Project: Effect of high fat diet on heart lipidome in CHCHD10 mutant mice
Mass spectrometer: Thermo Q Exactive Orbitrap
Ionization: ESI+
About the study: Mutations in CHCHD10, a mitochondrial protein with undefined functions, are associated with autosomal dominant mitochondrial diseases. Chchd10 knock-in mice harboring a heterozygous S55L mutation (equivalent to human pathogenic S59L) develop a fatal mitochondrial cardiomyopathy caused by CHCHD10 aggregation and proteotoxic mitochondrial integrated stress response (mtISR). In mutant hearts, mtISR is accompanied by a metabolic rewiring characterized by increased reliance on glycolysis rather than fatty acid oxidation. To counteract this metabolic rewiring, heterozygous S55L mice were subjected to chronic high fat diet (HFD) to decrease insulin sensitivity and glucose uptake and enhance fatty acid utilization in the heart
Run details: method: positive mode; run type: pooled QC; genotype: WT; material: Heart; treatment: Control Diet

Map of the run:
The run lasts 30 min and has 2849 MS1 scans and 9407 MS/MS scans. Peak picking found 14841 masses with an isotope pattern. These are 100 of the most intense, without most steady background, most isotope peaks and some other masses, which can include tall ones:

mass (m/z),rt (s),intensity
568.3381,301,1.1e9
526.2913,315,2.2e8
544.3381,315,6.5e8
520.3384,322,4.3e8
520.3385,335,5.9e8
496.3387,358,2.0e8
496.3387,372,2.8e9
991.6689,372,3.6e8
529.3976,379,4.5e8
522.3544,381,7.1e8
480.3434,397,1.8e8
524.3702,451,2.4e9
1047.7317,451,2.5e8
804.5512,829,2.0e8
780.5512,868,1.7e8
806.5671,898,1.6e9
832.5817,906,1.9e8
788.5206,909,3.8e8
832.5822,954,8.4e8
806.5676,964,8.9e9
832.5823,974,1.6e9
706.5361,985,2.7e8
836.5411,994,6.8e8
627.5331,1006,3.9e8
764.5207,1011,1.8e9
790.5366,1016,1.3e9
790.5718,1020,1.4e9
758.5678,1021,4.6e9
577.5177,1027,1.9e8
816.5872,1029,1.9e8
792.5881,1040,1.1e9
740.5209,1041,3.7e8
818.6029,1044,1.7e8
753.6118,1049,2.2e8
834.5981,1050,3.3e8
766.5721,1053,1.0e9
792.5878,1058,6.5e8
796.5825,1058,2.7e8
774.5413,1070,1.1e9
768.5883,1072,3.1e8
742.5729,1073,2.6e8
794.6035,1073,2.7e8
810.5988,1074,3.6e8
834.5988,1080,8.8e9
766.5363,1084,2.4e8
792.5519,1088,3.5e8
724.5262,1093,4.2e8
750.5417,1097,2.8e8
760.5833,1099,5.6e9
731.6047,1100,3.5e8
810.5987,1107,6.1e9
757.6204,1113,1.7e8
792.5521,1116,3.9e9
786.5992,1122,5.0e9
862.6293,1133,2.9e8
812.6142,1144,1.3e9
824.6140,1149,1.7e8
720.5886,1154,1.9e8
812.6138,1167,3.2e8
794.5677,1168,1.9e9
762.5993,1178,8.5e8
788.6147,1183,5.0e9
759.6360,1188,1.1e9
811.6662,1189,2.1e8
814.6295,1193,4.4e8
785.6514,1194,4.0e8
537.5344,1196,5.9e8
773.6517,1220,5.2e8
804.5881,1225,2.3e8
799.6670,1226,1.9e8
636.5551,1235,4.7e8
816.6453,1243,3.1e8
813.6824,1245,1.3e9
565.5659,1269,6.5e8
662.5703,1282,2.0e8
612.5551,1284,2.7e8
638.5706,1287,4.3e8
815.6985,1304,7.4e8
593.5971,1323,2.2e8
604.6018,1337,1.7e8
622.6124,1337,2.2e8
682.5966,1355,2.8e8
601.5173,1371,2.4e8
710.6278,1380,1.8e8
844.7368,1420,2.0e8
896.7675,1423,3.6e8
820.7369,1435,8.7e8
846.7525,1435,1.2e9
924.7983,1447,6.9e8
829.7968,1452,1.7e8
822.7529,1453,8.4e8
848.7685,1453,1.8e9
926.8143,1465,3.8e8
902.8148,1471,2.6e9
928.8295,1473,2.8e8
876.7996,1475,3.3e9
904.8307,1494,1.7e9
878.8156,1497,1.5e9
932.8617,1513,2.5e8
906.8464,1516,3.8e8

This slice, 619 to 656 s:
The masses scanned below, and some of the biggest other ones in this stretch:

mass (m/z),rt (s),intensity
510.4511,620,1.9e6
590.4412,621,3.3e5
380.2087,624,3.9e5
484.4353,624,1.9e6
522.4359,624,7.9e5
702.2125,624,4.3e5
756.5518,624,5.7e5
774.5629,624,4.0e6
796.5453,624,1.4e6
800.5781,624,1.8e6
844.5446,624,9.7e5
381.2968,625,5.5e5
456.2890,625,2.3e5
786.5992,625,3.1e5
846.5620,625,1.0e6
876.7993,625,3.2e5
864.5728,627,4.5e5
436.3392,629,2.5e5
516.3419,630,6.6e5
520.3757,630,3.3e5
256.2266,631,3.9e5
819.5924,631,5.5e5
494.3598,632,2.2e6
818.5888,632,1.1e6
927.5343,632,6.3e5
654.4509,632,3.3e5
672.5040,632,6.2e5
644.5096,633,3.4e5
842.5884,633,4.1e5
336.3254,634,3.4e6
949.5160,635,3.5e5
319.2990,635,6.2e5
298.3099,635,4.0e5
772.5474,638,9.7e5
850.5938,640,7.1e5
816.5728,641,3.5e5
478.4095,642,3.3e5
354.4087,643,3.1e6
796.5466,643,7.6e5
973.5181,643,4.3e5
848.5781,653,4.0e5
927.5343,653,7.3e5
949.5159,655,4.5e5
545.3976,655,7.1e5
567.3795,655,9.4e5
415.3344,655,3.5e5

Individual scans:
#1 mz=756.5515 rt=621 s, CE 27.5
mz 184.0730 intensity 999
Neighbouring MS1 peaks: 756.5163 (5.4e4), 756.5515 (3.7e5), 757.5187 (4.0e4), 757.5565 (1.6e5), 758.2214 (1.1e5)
C42H79NO8P+; most likely C42H78NO8P as [M+H]+. No structure assigned. (p = 0.93)

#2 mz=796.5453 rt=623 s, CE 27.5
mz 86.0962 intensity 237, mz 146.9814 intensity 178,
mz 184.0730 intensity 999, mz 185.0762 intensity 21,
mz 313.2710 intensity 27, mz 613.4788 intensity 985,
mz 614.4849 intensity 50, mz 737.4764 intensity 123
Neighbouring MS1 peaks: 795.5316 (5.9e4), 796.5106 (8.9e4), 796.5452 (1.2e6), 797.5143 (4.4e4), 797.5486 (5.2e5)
C44H79NO9P+; most likely C44H78NO9P as [M+H]+. No structure assigned. This scan alone may not settle the call. (p = 0.79)

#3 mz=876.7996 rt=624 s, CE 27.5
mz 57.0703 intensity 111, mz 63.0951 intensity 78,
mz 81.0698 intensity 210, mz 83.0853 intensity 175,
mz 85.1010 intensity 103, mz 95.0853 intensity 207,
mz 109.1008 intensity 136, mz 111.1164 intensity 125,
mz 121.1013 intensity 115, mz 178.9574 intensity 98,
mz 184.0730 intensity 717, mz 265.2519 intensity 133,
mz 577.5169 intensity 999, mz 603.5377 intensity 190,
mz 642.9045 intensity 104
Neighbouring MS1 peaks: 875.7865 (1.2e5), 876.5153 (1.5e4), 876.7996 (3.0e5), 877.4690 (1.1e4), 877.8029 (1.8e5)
Assigned ions: 577.5169 C37H69O4+, 95.0853 C7H11+, 81.0698 C6H9+. Lipid: TG 52:2 (C55H102O6, [M+NH4]+).

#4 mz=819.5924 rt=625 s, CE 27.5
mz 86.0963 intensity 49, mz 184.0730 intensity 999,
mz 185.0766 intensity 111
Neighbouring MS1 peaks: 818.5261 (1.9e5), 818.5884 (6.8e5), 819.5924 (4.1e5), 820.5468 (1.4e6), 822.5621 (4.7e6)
Likely the lipid PC 36:2;O2 (C44H84NO10P, [M+H]+). What was isolated is the M+1 isotope of that ion. (p = 0.78)

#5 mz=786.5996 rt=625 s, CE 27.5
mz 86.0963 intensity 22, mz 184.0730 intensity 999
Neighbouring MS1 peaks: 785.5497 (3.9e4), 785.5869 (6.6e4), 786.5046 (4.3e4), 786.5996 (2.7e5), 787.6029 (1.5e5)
PC 36:2, C44H84NO8P, [M+H]+; phosphatidylcholine by its class-specific fragments.

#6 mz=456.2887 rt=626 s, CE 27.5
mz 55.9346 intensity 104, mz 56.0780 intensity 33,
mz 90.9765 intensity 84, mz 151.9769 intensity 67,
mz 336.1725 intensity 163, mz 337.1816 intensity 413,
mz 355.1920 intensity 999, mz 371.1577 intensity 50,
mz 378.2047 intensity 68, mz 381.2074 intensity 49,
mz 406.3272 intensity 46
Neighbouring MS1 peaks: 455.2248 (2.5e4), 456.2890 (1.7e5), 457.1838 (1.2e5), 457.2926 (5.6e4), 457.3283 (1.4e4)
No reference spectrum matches. Formula candidates: C31H38NO2+, score 0.56. The first would be C31H37NO2 as [M+H]+.

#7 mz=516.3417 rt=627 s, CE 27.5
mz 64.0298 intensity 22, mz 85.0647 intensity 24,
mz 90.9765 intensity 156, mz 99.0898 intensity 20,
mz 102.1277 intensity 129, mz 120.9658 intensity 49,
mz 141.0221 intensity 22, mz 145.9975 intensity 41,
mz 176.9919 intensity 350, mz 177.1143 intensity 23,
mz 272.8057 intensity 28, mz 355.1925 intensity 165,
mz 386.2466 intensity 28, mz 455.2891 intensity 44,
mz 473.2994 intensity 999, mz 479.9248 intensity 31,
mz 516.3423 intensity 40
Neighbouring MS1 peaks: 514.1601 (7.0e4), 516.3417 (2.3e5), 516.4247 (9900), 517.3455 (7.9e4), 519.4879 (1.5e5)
Likely the lipid LPE O-20:1 (C25H52NO6P, [M+Na]+). (p = 0.71)

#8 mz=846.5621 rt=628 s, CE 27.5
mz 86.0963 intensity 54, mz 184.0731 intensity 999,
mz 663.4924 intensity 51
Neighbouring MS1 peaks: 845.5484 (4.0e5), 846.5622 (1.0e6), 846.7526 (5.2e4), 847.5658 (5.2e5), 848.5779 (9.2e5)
Likely the lipid PC 40:8;O (C48H80NO9P, [M+H]+). (p = 0.72)

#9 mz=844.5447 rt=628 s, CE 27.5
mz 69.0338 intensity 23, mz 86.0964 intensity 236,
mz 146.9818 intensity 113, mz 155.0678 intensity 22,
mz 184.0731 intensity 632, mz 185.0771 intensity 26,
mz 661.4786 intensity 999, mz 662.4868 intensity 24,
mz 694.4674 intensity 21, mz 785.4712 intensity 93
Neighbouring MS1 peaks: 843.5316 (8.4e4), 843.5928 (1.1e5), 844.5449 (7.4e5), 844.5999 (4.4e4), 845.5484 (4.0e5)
Likely the lipid PC 38:6;O (C46H80NO9P, [M+Na]+). This ion alone may not settle the call. (p = 0.85)

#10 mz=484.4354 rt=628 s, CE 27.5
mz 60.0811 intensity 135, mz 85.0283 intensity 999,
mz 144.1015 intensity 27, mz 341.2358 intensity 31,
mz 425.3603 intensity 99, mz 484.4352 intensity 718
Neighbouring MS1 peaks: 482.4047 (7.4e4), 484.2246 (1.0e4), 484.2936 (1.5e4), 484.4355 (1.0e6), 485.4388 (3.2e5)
Assigned product ions: 85.0283 C4H5O2+, 60.0811 C3H10N+. Lipid: CAR 22:0 (C29H57NO4, [M+H]+). The spectrum gives chain length, not branching or attachment site.

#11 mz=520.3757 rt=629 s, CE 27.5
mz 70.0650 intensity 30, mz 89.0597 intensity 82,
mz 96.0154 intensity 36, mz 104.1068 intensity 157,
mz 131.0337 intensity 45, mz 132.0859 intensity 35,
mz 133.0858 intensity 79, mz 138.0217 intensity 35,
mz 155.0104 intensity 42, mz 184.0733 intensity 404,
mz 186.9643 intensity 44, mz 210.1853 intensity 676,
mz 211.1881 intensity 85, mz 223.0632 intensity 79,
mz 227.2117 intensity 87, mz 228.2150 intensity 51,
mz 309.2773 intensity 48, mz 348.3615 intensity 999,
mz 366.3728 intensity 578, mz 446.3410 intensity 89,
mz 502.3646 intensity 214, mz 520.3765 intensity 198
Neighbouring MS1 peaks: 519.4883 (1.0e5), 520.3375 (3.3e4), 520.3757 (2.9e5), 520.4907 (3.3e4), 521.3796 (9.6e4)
Level 4: C27H54NO6P | [M+H]+.

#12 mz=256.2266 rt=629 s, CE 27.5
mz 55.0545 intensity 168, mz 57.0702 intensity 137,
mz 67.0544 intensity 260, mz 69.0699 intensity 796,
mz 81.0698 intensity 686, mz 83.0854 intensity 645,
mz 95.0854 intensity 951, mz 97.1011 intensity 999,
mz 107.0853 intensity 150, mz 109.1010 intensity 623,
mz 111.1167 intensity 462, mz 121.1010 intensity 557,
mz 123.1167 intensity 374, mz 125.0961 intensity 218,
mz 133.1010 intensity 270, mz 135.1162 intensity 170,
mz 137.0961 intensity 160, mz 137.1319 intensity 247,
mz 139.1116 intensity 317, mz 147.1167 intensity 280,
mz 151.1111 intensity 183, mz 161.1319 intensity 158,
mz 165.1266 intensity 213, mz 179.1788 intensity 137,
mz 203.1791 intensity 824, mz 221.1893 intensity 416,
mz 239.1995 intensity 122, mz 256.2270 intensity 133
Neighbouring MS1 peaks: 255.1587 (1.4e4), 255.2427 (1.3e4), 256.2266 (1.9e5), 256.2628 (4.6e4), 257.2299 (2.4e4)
Ion formula C15H30NO2+; adduct and structure open. (p = 0.99)

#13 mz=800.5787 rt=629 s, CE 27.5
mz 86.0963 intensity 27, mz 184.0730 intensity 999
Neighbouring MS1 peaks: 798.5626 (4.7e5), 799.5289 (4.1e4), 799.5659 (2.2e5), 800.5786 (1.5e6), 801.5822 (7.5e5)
Likely the lipid PC 36:3;O (C44H82NO9P, [M+H]+). (p = 0.87)

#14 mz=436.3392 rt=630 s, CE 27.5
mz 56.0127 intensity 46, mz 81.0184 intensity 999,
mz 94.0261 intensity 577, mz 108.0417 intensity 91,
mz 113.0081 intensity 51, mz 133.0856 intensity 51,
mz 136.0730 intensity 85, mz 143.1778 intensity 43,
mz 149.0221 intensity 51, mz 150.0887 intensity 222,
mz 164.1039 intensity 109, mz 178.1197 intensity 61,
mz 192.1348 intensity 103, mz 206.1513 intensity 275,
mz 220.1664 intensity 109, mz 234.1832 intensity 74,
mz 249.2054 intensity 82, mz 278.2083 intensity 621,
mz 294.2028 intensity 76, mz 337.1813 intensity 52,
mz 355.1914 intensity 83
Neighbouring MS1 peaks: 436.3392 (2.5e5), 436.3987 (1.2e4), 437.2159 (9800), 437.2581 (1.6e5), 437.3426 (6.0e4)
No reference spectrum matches. Formula candidates: C24H47NNaO4+, score 0.12. Low-mass fragments fit 133.0856 C6H13O3+.

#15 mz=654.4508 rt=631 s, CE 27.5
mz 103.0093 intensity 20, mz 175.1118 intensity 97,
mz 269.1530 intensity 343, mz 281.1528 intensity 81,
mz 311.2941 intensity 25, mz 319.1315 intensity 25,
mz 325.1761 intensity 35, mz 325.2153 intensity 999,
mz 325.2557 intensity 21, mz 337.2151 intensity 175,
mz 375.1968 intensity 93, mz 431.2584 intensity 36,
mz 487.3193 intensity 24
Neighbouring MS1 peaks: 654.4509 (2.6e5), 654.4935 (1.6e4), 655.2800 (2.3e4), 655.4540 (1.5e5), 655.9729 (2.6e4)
Peaks explained: 325.2153 C22H29O2+, 269.1530 C18H21O2+. Tentatively CC(C)(C)c1ccc(O)c(Cc2cc(C(C)(C)C)cc(Cc3cc(C(C)(C)C)cc(Cc4cc(C(C)(C)C)ccc4O)c3O)c2O)c1 or a related isomer (C43H56O4, [M+NH4]+). (p = 0.50).
Structure candidates for C43H56O4 [M+NH4]+, most likely first: CC(C)(C)c1ccc(O)c(Cc2cc(C(C)(C)C)cc(Cc3cc(C(C)(C)C)cc(Cc4cc(C(C)(C)C)ccc4O)c3O)c2O)c1 (28%); CC(C)(C)c1cc(Cc2ccc(O)c(C(C)(C)C)c2)c(O)c(Cc2cc(C(C)(C)C)cc(Cc3ccc(O)c(C(C)(C)C)c3)c2O)c1 (6%); CC(C)(C)c1cc(C(c2ccc(O)c(C(C)(C)C)c2)C(C)(c2ccc(O)c(C(C)(C)C)c2)c2ccc(O)c(C(C)(C)C)c2)ccc1O (4%); other (62%)

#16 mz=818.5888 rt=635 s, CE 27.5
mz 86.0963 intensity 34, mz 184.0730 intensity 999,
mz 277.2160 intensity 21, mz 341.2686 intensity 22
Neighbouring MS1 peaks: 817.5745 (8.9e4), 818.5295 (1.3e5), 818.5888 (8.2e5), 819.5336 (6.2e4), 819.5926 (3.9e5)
Likely the lipid PC 36:2;O2 (C44H84NO10P, [M+H]+). (p = 0.84)

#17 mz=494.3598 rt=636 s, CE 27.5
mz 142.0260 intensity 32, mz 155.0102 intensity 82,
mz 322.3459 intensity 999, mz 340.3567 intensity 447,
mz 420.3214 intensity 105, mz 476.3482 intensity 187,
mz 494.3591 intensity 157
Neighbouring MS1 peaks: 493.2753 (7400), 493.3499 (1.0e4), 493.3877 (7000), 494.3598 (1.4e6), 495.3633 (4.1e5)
Appears at about the same time as scan 7, and the two masses fit one molecule, C25H52NO6P, as [M+Na]+ there and [M+H]+ here. Losses: H2O (water) to 476.3482. Lipid LPE O-20:1 (C25H52NO6P, [M+H]+), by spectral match.

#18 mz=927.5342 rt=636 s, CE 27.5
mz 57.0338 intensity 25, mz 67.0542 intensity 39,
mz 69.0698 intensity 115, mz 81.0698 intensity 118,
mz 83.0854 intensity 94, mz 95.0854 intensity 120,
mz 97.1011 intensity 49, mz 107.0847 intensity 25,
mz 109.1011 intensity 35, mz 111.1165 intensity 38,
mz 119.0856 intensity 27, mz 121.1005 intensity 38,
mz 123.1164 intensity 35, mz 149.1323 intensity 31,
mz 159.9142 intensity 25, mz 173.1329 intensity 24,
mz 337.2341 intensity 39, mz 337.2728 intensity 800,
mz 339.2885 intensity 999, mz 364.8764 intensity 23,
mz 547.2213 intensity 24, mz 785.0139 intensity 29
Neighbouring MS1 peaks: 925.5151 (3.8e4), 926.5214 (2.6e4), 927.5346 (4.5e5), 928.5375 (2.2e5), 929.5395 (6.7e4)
Tentatively CCCCCC=CC=CCCCCCCCCC(=O)OCC(O)COP(=O)(O)OCC(O)COP(=O)(O)OCC(O)COC(=O)CCCCCCCCCC=CCCCCCC or a related isomer (C45H84O15P2, [M+H]+). (p = 0.50)

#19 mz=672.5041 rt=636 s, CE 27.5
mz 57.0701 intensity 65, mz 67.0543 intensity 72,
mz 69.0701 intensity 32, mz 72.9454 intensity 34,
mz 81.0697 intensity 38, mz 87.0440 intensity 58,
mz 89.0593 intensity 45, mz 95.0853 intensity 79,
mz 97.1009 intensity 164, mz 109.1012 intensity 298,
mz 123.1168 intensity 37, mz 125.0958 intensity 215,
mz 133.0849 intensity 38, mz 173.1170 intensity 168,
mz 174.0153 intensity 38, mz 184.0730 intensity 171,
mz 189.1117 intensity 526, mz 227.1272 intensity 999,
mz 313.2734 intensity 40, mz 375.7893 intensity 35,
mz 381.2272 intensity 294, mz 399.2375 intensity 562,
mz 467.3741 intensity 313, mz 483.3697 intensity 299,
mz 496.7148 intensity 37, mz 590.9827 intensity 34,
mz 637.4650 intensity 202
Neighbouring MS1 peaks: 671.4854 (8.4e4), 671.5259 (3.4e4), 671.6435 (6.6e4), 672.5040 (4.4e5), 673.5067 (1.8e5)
Peaks explained: 399.2375 C21H35O7+, 227.1272 C12H19O4+. Ion formula probably C37H70NO9+.

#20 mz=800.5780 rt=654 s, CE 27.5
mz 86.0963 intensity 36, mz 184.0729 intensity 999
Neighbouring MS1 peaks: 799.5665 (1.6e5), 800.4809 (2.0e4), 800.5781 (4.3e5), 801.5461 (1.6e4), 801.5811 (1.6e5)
Likely the lipid PC 36:3;O (C44H82NO9P, [M+H]+). (p = 0.72)

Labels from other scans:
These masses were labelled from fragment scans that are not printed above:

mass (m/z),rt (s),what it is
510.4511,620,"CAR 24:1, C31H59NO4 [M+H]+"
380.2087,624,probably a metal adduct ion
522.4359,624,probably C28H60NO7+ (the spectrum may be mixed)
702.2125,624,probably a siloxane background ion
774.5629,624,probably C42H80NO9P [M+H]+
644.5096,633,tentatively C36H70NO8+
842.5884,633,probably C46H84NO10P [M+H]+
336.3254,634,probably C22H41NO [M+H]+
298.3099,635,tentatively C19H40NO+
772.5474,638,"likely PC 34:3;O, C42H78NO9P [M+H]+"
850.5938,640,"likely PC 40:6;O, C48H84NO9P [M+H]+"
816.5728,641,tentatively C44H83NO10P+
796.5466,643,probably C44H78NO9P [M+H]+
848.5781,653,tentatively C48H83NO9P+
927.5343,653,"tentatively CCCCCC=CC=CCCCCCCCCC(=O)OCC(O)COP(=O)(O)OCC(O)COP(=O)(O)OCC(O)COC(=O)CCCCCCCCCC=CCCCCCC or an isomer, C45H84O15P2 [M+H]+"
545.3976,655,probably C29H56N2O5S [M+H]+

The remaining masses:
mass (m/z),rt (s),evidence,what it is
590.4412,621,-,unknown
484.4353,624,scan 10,"CAR 22:0, C29H57NO4 [M+H]+"
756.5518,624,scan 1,probably C42H78NO8P [M+H]+
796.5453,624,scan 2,probably C44H78NO9P [M+H]+
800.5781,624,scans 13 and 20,"likely PC 36:3;O, C44H82NO9P [M+H]+"
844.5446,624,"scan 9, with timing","likely PC 38:6;O, C46H80NO9P [M+Na]+, though it may just be [M+2Na-H]+ of the molecule that gives 800.5781 (likely PC 36:3;O)"
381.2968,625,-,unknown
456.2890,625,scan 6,unknown
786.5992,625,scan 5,"PC 36:2, C44H84NO8P [M+H]+"
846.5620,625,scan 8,"likely PC 40:8;O, C48H80NO9P [M+H]+"
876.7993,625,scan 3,"TG 52:2, C55H102O6 [M+NH4]+"
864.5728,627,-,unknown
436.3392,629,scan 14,unknown
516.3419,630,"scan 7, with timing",probably [M+Na]+ of the molecule that gives 494.3598 (putatively LPE O-20:1)
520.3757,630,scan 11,probably C27H54NO6P [M+H]+
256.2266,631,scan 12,C15H30NO2+
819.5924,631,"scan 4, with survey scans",probably an isotope peak of 818.5888
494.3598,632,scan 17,"putatively LPE O-20:1, C25H52NO6P [M+H]+"
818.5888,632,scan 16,"likely PC 36:2;O2, C44H84NO10P [M+H]+"
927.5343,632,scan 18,"tentatively CCCCCC=CC=CCCCCCCCCC(=O)OCC(O)COP(=O)(O)OCC(O)COP(=O)(O)OCC(O)COC(=O)CCCCCCCCCC=CCCCCCC or an isomer, C45H84O15P2 [M+H]+"
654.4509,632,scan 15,"tentatively CC(C)(C)c1ccc(O)c(Cc2cc(C(C)(C)C)cc(Cc3cc(C(C)(C)C)cc(Cc4cc(C(C)(C)C)ccc4O)c3O)c2O)c1 or an isomer, C43H56O4 [M+NH4]+, usually a lab contaminant"
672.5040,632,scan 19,tentatively C37H70NO9+
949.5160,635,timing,probably [M+Na]+ of the molecule that gives 927.5343 (C45H84O15P2)
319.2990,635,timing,probably [M+H-NH3]+ of the molecule that gives 336.3254 (C22H41NO)
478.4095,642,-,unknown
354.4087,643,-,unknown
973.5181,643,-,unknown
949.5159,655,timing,probably [M+Na]+ of the molecule that gives 927.5343 (C45H84O15P2)
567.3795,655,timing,probably [M+Na]+ of the molecule that gives 545.3976 (C29H56N2O5S)
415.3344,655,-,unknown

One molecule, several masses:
- At 632 s, 2 masses probably come from one molecule, putatively LPE O-20:1 (C25H52NO6P): 494.3598 [M+H]+ and 516.3419 [M+Na]+.
- At 632 s, 2 masses probably come from one molecule, tentatively CCCCCC=CC=CCCCCCCCCC(=O)OCC(O)COP(=O)(O)OCC(O)COP(=O)(O)OCC(O)COC(=O)CCCCCCCCCC=CCCCCCC or an isomer (C45H84O15P2): 927.5343 [M+H]+ and 949.5160 [M+Na]+.
- At 634 s, 2 masses probably come from one molecule, C22H41NO: 336.3254 [M+H]+ and 319.2990 [M+H-NH3]+.
- At 653 s, 2 masses probably come from one molecule, tentatively CCCCCC=CC=CCCCCCCCCC(=O)OCC(O)COP(=O)(O)OCC(O)COP(=O)(O)OCC(O)COC(=O)CCCCCCCCCC=CCCCCCC or an isomer (C45H84O15P2): 927.5343 [M+H]+ and 949.5159 [M+Na]+.
- At 655 s, 2 masses probably come from one molecule, C29H56N2O5S: 545.3976 [M+H]+ and 567.3795 [M+Na]+.